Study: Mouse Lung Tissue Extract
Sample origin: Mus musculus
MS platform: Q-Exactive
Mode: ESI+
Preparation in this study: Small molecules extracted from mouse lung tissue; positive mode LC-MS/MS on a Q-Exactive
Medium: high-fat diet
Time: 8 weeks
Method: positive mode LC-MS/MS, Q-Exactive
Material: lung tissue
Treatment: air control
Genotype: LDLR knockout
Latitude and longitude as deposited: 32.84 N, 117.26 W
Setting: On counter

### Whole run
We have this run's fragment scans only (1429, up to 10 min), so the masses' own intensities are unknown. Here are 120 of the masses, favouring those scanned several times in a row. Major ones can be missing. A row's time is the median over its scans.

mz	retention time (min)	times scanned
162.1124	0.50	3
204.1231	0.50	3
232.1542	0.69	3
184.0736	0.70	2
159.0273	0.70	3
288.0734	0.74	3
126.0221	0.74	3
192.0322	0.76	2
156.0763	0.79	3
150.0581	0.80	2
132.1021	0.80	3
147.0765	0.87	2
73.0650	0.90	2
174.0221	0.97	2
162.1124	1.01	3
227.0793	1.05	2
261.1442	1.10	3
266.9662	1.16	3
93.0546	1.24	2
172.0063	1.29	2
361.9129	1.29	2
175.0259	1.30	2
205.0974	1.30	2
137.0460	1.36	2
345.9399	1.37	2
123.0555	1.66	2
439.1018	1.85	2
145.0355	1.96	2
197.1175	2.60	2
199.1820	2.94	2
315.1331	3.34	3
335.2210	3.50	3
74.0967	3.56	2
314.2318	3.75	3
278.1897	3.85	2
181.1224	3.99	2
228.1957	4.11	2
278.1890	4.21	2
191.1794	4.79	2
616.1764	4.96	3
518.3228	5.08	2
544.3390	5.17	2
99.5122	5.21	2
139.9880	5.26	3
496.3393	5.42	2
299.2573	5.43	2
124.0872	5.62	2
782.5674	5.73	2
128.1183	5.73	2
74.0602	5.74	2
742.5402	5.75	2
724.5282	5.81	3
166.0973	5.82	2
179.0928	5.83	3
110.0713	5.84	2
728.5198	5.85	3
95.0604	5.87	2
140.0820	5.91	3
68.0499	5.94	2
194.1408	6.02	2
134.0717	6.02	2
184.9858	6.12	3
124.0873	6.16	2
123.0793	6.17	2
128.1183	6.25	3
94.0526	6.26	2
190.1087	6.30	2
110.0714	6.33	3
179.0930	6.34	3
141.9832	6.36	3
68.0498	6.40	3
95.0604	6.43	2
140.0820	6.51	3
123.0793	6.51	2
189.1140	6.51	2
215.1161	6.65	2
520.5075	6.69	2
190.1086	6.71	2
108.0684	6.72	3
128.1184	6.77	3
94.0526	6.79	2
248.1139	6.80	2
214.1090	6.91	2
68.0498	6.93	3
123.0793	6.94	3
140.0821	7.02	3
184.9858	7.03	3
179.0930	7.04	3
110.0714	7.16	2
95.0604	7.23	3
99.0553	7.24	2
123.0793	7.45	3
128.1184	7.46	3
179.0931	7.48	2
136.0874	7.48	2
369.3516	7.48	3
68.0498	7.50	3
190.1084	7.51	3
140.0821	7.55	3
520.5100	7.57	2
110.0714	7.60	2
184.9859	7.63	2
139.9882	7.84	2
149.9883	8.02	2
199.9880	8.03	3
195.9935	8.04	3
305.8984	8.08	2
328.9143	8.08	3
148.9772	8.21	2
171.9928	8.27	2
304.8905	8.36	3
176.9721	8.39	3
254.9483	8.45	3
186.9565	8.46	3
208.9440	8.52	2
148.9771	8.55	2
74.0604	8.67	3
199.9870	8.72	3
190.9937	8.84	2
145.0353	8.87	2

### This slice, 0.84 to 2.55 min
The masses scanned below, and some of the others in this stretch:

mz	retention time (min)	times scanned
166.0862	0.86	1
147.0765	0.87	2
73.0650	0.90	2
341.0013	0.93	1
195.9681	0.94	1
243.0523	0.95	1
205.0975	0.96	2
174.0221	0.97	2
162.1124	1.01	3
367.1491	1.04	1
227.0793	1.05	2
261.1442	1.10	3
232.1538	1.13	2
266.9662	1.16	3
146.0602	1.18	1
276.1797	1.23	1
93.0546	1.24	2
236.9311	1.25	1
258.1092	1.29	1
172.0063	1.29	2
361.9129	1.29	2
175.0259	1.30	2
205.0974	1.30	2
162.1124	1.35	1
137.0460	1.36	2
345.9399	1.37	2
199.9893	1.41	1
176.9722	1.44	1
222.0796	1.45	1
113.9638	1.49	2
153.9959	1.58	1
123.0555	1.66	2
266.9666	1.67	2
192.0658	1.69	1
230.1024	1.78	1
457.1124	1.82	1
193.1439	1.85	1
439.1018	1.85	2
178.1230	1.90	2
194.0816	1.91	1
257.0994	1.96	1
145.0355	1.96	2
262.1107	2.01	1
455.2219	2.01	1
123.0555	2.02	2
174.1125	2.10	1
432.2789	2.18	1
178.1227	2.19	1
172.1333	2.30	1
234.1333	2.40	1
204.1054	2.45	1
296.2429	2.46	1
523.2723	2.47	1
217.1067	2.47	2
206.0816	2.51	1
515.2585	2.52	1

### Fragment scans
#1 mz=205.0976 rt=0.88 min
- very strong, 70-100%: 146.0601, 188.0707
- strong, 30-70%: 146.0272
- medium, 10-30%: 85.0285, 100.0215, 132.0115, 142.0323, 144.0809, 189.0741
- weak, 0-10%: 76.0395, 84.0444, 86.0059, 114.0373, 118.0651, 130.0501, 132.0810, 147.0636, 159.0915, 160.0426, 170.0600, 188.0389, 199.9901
Ion C11H13N2O2+, likely [M+H]+ of C11H12N2O2; structure open.
Chance of each structure for C11H12N2O2 [M+H]+: 2-(1H-indol-3-ylmethylamino)acetic acid, O=C(O)CNCc1c[nH]c2ccccc12, p=0.47 | Tryptophan, NC(Cc1c[nH]c2ccccc12)C(=O)O, p=0.18 | not listed, p=0.35
Annotated peaks: m/z 188.0707 C11H10NO2+ (NH3 lost) | m/z 159.0915 C10H11N2+ (CH2O2 lost) | m/z 146.0601 C9H8NO+ (C2H5NO lost) | m/z 144.0809 C10H10N+ (CH3NO2 lost) | m/z 132.0810 C9H10N+ (C2H3NO2 lost) | m/z 118.0651 C8H8N+ (C3H5NO2 lost) | m/z 85.0285 C4H5O2+ | m/z 84.0444 C4H6NO+

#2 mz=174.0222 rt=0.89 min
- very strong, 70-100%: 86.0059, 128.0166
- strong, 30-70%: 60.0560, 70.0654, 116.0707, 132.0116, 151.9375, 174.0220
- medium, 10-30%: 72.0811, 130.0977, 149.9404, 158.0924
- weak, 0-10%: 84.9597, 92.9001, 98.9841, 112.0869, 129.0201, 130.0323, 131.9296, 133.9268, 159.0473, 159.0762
Ion formula C6H8NO3S+; adduct and structure open.
Chance of each structure for C6H7NO3S [M+H]+: 7-oxo-4-thia-1-azabicyclo[3.2.0]heptane-2-carboxylic acid, O=C(O)C1CSC2CC(=O)N21, p=0.15 | CC(=O)C1=NC(C(=O)O)CS1 (in silico), p=0.15 | 7-oxo-4-thia-1-azabicyclo[3.2.0]heptane-3-carboxylic acid, O=C(O)C1CN2C(=O)CC2S1, p=0.08 | not listed, p=0.62
Annotated peaks: m/z 174.0220 C6H8NO3S+ (precursor) | m/z 132.0116 C4H6NO2S+ (C2H2O lost) | m/z 130.0323 C5H8NOS+ (CO2 lost) | m/z 128.0166 C5H6NOS+ (CH2O2 lost) | m/z 86.0059 C3H4NS+ (C3H4O3 lost) | m/z 70.0654 C4H8N+

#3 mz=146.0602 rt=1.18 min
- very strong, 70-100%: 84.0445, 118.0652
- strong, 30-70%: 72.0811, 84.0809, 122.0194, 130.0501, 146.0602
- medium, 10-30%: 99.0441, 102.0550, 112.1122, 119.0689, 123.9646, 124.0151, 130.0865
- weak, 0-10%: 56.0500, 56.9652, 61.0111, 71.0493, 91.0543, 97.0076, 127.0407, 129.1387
Ion formula C9H8NO+; adduct and structure open. May be an in-source fragment. Some main peaks are unassigned, so the spectrum may be mixed.

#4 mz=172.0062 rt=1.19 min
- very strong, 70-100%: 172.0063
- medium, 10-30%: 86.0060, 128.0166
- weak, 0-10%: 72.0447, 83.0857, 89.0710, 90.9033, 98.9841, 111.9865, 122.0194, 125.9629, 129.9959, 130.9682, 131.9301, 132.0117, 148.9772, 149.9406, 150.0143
Ion C6H6NO3S+, likely [M+H]+ of C6H5NO3S; structure open.
Chance of each structure for C6H5NO3S [M+H]+: 2-acetyl-1,3-thiazole-5-carboxylic acid, CC(=O)c1ncc(C(=O)O)s1, p=0.30 | not listed, p=0.70
Annotated peaks: m/z 172.0063 C6H6NO3S+ (precursor) | m/z 129.9959 C4H4NO2S+ (C2H2O lost) | m/z 128.0166 C5H6NOS+ (CO2 lost) | m/z 86.0060 C3H4NS+ (C3H2O3 lost) | m/z 72.0447 C3H6NO+ (C3O2S lost)

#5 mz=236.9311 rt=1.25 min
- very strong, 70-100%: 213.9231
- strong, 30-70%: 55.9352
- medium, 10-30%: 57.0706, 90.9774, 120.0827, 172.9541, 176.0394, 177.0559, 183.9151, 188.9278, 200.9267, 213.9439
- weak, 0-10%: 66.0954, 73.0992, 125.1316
Likely inorganic or metal-containing ion. This scan alone may not settle the call.

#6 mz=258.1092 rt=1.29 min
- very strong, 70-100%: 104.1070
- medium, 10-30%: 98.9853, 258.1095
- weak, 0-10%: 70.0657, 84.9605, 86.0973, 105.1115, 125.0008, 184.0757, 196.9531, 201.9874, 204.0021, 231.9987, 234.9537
Ion formula C8H21NO6P+; adduct and structure open. Likely class: Glycerophospholipids.
Annotated peaks: m/z 258.1095 C8H21NO6P+ (precursor) | m/z 125.0008 C2H6O4P+ | m/z 104.1070 C5H14NO+ | m/z 98.9853 H4O4P+ | m/z 86.0973 C5H12N+

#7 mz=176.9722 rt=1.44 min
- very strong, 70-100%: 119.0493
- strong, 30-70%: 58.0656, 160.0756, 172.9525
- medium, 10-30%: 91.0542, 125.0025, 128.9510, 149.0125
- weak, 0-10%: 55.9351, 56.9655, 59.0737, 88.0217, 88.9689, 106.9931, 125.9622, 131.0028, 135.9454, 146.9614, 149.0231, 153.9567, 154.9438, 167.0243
Not annotated.

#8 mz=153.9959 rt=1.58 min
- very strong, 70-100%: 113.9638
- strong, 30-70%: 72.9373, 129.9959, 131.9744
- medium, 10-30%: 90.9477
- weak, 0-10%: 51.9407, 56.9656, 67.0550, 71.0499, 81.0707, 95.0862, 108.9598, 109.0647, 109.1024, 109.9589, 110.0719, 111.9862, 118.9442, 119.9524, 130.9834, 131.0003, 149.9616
Likely inorganic or metal-containing ion.

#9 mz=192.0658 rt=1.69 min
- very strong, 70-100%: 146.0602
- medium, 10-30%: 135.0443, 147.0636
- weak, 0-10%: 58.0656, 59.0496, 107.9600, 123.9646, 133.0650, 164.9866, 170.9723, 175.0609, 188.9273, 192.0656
Ion C10H10NO3+, likely [M+H]+ of C10H9NO3; structure open.
Chance of each structure for C10H9NO3 [M+H]+: (2-oxo-2,3-dihydro-1H-indol-3-yl)acetic acid, O=C(O)CC1C(O)=Nc2ccccc21, p=0.22 | 3-oxo-2,4-dihydro-1H-quinoline-2-carboxylic acid, O=C(O)C1Nc2ccccc2CC1=O, p=0.06 | 2-oxo-1,2,3,4-tetrahydroquinoline-4-carboxylic acid, O=C(O)C1CC(O)=Nc2ccccc21, p=0.03 | 5-hydroxyindole-3-acetic acid, O=C(O)Cc1c[nH]c2ccc(O)cc12, p=0.03 | not listed, p=0.66
Annotated peaks: m/z 192.0656 C10H10NO3+ (precursor) | m/z 146.0602 C9H8NO+ (CH2O2 lost) | m/z 135.0443 C8H7O2+ (C2H3NO lost)

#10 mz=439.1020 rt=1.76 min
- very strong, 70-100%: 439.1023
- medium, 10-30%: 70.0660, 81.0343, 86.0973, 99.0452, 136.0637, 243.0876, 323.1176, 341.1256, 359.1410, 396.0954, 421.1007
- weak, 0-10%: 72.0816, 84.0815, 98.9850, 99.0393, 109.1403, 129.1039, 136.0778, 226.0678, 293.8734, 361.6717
Ion formula C17H20N4O8P+; adduct and structure open.
Annotated peaks: m/z 439.1023 C17H20N4O8P+ (precursor) | m/z 396.0954 C16H19N3O7P+ (HNCO lost) | m/z 341.1256 C17H17N4O4+ (H3PO4 lost) | m/z 323.1176 C15H20N2O4P+ | m/z 99.0452 C5H7O2+ | m/z 86.0973 C5H12N+ | m/z 84.0815 C5H10N+ | m/z 81.0343 C5H5O+ | m/z 72.0816 C4H10N+ | m/z 70.0660 C4H8N+

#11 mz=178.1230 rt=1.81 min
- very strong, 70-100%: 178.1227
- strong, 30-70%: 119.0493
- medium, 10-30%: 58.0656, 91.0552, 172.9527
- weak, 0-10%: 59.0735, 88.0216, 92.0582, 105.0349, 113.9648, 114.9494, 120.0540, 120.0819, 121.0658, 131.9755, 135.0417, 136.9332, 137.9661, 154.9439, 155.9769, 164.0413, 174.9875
Ion formula C11H16NO+; adduct and structure open.
Chance of each structure for C11H16NO [M]+: (2-formylphenyl)methyl-trimethylazanium, C[N+](C)(C)Cc1ccccc1C=O, p=0.28 | (3-formylphenyl)methyl-trimethylazanium, C[N+](C)(C)Cc1cccc(C=O)c1, p=0.22 | trimethyl(phenacyl)azanium, C[N+](C)(C)CC(=O)c1ccccc1, p=0.10 | not listed, p=0.40
Annotated peaks: m/z 178.1227 C11H16NO+ (precursor) | m/z 119.0493 C8H7O+ (C3H9N lost) | m/z 91.0552 C7H7+ (C4H9NO lost) | m/z 58.0656 C3H8N+

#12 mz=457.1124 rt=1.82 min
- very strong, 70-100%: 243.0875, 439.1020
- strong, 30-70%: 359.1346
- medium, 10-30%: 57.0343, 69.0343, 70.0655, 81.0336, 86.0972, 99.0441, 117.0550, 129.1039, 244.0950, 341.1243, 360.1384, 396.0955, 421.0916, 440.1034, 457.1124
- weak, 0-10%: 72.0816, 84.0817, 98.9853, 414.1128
flavin mononucleotide, C17H21N4O9P, [M+H]+, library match (level 2). SMILES Cc1cc2nc3c(=O)[nH]c(=O)nc-3n(CC(O)C(O)C(O)COP(=O)(O)O)c2cc1C.
Annotated peaks: m/z 457.1124 C17H22N4O9P+ (precursor) | m/z 439.1020 C17H20N4O8P+ (H2O lost) | m/z 421.0916 C17H18N4O7P+ (2 H2O lost) | m/z 396.0955 C16H19N3O7P+ (CH3NO2 lost) | m/z 359.1346 C17H19N4O5+ (H3PO4 lost) | m/z 117.0550 C5H9O3+ | m/z 99.0441 C5H7O2+ | m/z 84.0817 C5H10N+ | m/z 81.0336 C5H5O+ | m/z 72.0816 C4H10N+ | m/z 70.0655 C4H8N+ | m/z 69.0343 C4H5O+ | m/z 57.0343 C3H5O+

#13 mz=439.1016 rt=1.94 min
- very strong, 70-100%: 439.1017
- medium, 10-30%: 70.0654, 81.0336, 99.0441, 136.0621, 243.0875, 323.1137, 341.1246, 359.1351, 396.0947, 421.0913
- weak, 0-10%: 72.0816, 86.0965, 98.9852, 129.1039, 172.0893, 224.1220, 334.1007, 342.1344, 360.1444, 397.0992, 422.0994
Elutes with scan 12, and the two masses fit one molecule, C17H21N4O9P, as [M+H]+ there and [M+H-H2O]+ here. So this ion is probably C17H20N4O8P+.
Chance of each structure: Cc1cc2nc3c(O)nc(=O)nc-3n(CC(O)C(O)C3COP(=O)(O)O3)c2cc1C as [M+H]+, p=0.17 | flavin mononucleotide, Cc1cc2nc3c(O)nc(=O)nc-3n(CC(O)C(O)C(O)COP(=O)(O)O)c2cc1C as [M+H-H2O]+, p=0.04 | not listed, p=0.79
Annotated peaks: m/z 439.1017 C17H20N4O8P+ (precursor) | m/z 422.0994 C17H19N4O7P+• | m/z 421.0913 C17H18N4O7P+ (H2O lost) | m/z 396.0947 C16H19N3O7P+ (HNCO lost) | m/z 360.1444 C17H20N4O5+• | m/z 359.1351 C17H19N4O5+ (HPO3 lost) | m/z 342.1344 C17H18N4O4+• | m/z 341.1246 C17H17N4O4+ (H3PO4 lost) | m/z 136.0621 C7H8N2O+• | m/z 99.0441 C5H7O2+ | m/z 86.0965 C5H12N+ | m/z 81.0336 C5H5O+ | m/z 72.0816 C4H10N+ | m/z 70.0654 C4H8N+

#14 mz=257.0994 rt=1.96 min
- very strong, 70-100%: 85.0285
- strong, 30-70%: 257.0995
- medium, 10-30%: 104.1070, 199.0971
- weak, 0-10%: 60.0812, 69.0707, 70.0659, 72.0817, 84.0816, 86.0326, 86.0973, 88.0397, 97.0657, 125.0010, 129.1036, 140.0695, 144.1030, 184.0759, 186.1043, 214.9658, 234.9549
Ion C10H18NaO6+, likely [M+Na]+ of C10H18O6; structure open. Another ion of the same compound would help confirm this.
Annotated peaks: m/z 257.0995 C10H18NaO6+ (precursor) | m/z 199.0971 C10H15O4+ | m/z 85.0285 C4H5O2+ | m/z 69.0707 C5H9+

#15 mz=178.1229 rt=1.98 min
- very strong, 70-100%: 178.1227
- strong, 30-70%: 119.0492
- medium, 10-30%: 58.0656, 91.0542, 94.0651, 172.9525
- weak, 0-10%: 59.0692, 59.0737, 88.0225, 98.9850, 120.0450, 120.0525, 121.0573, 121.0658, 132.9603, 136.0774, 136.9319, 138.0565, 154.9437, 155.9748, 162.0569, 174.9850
Ion formula C11H16NO+; adduct and structure open.
Chance of each structure for C11H16NO [M]+: (2-formylphenyl)methyl-trimethylazanium, C[N+](C)(C)Cc1ccccc1C=O, p=0.28 | (3-formylphenyl)methyl-trimethylazanium, C[N+](C)(C)Cc1cccc(C=O)c1, p=0.22 | trimethyl(phenacyl)azanium, C[N+](C)(C)CC(=O)c1ccccc1, p=0.10 | not listed, p=0.40
Annotated peaks: m/z 178.1227 C11H16NO+ (precursor) | m/z 121.0658 C8H9O+ (C3H7N lost) | m/z 119.0492 C8H7O+ (C3H9N lost) | m/z 94.0651 C6H8N+ (C5H8O lost) | m/z 91.0542 C7H7+ (C4H9NO lost) | m/z 58.0656 C3H8N+

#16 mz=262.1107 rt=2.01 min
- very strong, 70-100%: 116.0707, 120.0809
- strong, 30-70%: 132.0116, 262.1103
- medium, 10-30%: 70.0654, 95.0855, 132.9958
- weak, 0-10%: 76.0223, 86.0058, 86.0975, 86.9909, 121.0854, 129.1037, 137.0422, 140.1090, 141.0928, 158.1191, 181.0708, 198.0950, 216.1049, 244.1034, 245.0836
Ion C11H20NO4S+, likely [M+H]+ of C11H19NO4S; structure open.
Chance of each structure for C11H19NO4S [M+H]+: O=C(O)CCCCCCC1NC(C(=O)O)CS1 (in silico), p=0.15 | not listed, p=0.85
Annotated peaks: m/z 262.1103 C11H20NO4S+ (precursor) | m/z 245.0836 C11H17O4S+ (NH3 lost) | m/z 216.1049 C10H18NO2S+ (CH2O2 lost) | m/z 198.0950 C10H16NOS+ (CH2O2 + H2O lost) | m/z 137.0422 C8H9S+ | m/z 132.9958 C4H5O3S+ | m/z 132.0116 C4H6NO2S+ | m/z 120.0809 C8H10N+ | m/z 116.0707 C5H10NO2+ | m/z 95.0855 C7H11+ | m/z 86.9909 C3H3OS+ | m/z 86.0058 C3H4NS+ | m/z 70.0654 C4H8N+

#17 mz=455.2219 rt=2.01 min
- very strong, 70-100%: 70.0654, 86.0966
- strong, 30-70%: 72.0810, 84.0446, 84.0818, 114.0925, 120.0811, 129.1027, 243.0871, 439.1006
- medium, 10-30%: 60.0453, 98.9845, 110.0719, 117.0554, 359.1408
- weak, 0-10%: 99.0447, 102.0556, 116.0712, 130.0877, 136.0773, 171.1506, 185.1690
Low-mass fragments fit 120.0811 C8H10N+, 117.0554 C5H9O3+, 116.0712 C5H10NO2+, 114.0925 C6H12NO+, 102.0556 C4H8NO2+, 99.0447 C5H7O2+, 86.0966 C5H12N+, 84.0818 C5H10N+, 84.0446 C4H6NO+, 72.0810 C4H10N+, 70.0654 C4H8N+, 60.0453 C2H6NO+. Often a marker: 120.0811 (phenylalanine immonium), 86.0966 (leucine or isoleucine immonium), 84.0818 (lysine or pipecolate immonium); isomers are possible.

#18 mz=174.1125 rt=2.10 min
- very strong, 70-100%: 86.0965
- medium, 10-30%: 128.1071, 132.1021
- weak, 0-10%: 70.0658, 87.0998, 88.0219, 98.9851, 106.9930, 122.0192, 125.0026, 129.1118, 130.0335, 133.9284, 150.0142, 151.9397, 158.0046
Ion C8H16NO3+, likely [M+H]+ of C8H15NO3; structure open.
Chance of each structure for C8H15NO3 [M+H]+: N-acetyl-l-leucine, CC(=O)NC(CC(C)C)C(=O)O, p=0.19 | N-Acetyl-allo-isoleucine, CCC(C)C(NC(C)=O)C(=O)O, p=0.12 | N-acetyl-d-norleucine, CCCCC(NC(C)=O)C(=O)O, p=0.10 | not listed, p=0.59
Annotated peaks: m/z 132.1021 C6H14NO2+ (C2H2O lost) | m/z 128.1071 C7H14NO+ (CH2O2 lost) | m/z 86.0965 C5H12N+ (C3H4O3 lost)

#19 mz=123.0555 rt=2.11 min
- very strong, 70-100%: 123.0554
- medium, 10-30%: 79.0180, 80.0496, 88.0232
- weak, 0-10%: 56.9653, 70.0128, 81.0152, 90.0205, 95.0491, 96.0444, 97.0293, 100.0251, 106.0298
Ion C6H7N2O+, likely [M+H]+ of C6H6N2O; structure open. Likely class: Pyridines and derivatives.
Chance of each structure for C6H6N2O [M+H]+: Nicotinamide, NC(=O)c1cccnc1, p=0.42 | not listed, p=0.58
Annotated peaks: m/z 123.0554 C6H7N2O+ (precursor) | m/z 96.0444 C5H6NO+ (HCN lost) | m/z 80.0496 C5H6N+ (HNCO lost) | m/z 79.0180 C5H3O+ (CH4N2 lost)

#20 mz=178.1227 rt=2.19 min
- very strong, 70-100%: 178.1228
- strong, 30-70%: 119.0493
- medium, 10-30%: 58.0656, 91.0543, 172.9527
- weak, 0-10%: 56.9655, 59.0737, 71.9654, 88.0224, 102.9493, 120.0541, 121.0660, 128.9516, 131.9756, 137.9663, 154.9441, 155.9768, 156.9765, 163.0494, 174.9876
Ion formula C11H16NO+; adduct and structure open.
Chance of each structure for C11H16NO [M]+: (2-formylphenyl)methyl-trimethylazanium, C[N+](C)(C)Cc1ccccc1C=O, p=0.28 | (3-formylphenyl)methyl-trimethylazanium, C[N+](C)(C)Cc1cccc(C=O)c1, p=0.22 | trimethyl(phenacyl)azanium, C[N+](C)(C)CC(=O)c1ccccc1, p=0.10 | not listed, p=0.40
Annotated peaks: m/z 178.1228 C11H16NO+ (precursor) | m/z 121.0660 C8H9O+ (C3H7N lost) | m/z 119.0493 C8H7O+ (C3H9N lost) | m/z 91.0543 C7H7+ (C4H9NO lost) | m/z 58.0656 C3H8N+

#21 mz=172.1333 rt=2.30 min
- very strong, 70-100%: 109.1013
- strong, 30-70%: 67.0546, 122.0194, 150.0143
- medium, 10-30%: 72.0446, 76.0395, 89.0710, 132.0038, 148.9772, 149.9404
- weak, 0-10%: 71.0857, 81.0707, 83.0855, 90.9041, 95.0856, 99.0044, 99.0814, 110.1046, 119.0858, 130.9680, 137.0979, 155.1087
Best ion formula, uncertain: C9H18NO2+. May be an in-source fragment.
Annotated peaks: m/z 119.0858 C9H11+ (2 H2O + NH3 lost) | m/z 109.1013 C8H13+ (CH5NO2 lost) | m/z 99.0814 C6H11O+ (C3H7NO lost) | m/z 95.0856 C7H11+ (C2H7NO2 lost) | m/z 83.0855 C6H11+ (C3H7NO2 lost) | m/z 81.0707 C6H9+ (C3H9NO2 lost) | m/z 76.0395 C2H6NO2+ (C7H12 lost) | m/z 72.0446 C3H6NO+ | m/z 71.0857 C5H11+ | m/z 67.0546 C5H7+

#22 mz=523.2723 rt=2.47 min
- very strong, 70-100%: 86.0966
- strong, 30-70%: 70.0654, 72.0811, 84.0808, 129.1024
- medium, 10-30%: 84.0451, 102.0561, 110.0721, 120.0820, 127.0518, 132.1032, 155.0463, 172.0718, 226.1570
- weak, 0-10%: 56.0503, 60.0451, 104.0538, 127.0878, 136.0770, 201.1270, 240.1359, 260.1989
Low-mass fragments fit 136.0770 C8H10NO+, 132.1032 C6H14NO2+, 127.0878 C6H11N2O+, 120.0820 C8H10N+, 102.0561 C4H8NO2+, 86.0966 C5H12N+, 84.0808 C5H10N+, 84.0451 C4H6NO+, 72.0811 C4H10N+, 70.0654 C4H8N+, 60.0451 C2H6NO+. Often a marker: 86.0966 (leucine or isoleucine immonium), 84.0808 (lysine or pipecolate immonium), 84.0451 (glutamate or glutamine fragment); isomers are possible.

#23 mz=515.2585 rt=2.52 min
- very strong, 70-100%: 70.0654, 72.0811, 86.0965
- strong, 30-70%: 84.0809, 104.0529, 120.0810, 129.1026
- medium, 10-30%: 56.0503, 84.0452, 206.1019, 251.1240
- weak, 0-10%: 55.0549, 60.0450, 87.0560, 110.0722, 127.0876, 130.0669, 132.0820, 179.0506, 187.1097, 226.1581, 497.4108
Low-mass fragments fit 132.0820 C9H10N+, 127.0876 C6H11N2O+, 120.0810 C8H10N+, 87.0560 C3H7N2O+, 86.0965 C5H12N+, 84.0809 C5H10N+, 84.0452 C4H6NO+, 72.0811 C4H10N+, 70.0654 C4H8N+, 60.0450 C2H6NO+, 56.0503 C3H6N+, 55.0549 C4H7+. Often a marker: 120.0810 (phenylalanine immonium), 86.0965 (leucine or isoleucine immonium), 84.0809 (lysine or pipecolate immonium); isomers are possible. Tentative formulas, best first: C24H39N2O10+, score 0.10.

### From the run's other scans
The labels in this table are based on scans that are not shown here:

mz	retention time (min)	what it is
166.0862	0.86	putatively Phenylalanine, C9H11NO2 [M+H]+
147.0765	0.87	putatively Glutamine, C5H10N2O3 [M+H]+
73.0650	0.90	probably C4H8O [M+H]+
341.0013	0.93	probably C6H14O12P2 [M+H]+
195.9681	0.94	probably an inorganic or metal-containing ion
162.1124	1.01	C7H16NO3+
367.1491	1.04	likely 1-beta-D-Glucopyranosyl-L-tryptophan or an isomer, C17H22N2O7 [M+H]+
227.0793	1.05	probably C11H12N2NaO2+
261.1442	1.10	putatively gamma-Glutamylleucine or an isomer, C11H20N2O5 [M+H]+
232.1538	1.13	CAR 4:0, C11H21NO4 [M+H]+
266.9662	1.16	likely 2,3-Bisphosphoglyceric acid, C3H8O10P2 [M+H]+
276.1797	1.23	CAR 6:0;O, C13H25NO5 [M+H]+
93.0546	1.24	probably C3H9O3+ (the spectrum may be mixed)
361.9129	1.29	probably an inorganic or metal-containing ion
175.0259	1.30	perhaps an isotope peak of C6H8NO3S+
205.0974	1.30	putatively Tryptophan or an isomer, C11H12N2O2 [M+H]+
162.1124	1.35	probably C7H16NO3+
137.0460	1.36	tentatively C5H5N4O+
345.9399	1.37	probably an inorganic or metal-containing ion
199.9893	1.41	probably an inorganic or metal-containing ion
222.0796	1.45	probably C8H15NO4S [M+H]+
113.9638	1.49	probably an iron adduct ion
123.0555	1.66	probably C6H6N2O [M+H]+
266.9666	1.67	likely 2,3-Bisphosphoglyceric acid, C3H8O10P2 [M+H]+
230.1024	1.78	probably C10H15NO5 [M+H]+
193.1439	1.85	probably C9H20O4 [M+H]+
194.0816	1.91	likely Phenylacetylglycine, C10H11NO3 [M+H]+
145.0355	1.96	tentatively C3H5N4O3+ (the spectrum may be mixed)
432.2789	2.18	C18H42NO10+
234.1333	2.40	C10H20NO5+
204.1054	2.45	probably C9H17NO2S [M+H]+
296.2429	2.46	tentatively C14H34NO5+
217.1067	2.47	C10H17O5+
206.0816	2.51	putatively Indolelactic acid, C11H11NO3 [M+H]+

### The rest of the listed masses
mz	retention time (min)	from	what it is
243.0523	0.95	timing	probably [M+K]+ of the molecule that gives 205.0975 (C11H12N2O2)
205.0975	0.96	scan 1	probably C11H12N2O2 [M+H]+
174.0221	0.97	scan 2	C6H8NO3S+
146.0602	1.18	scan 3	probably C9H8NO+ (the spectrum may be mixed)
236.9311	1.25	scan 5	probably an inorganic or metal-containing ion
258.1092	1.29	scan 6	C8H21NO6P+
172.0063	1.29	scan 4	probably C6H5NO3S [M+H]+
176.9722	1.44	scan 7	unlabelled
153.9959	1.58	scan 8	probably an inorganic or metal-containing ion
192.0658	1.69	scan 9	probably C10H9NO3 [M+H]+
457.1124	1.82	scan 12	putatively flavin mononucleotide, C17H21N4O9P [M+H]+
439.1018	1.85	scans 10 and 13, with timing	probably [M+H-H2O]+ of the molecule that gives 457.1124 (putatively flavin mononucleotide)
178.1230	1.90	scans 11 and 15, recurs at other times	C11H16NO+ (perhaps background, or a peak's tail)
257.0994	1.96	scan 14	probably C10H18O6 [M+Na]+
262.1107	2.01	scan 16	probably C11H19NO4S [M+H]+
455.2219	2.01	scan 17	unlabelled
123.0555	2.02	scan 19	probably C6H6N2O [M+H]+
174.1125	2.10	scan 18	probably C8H15NO3 [M+H]+
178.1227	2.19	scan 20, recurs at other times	C11H16NO+ (perhaps background, or a peak's tail)
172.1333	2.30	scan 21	tentatively C9H18NO2+
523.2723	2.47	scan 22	unlabelled
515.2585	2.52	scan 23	unlabelled

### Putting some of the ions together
- At 0.96 min, 2 masses probably come from one molecule, C11H12N2O2: 205.0975 [M+H]+ and 243.0523 [M+K]+.
- At 1.82 min, 2 masses probably come from one molecule, putatively flavin mononucleotide (C17H21N4O9P): 457.1124 [M+H]+ and 439.1018 [M+H-H2O]+.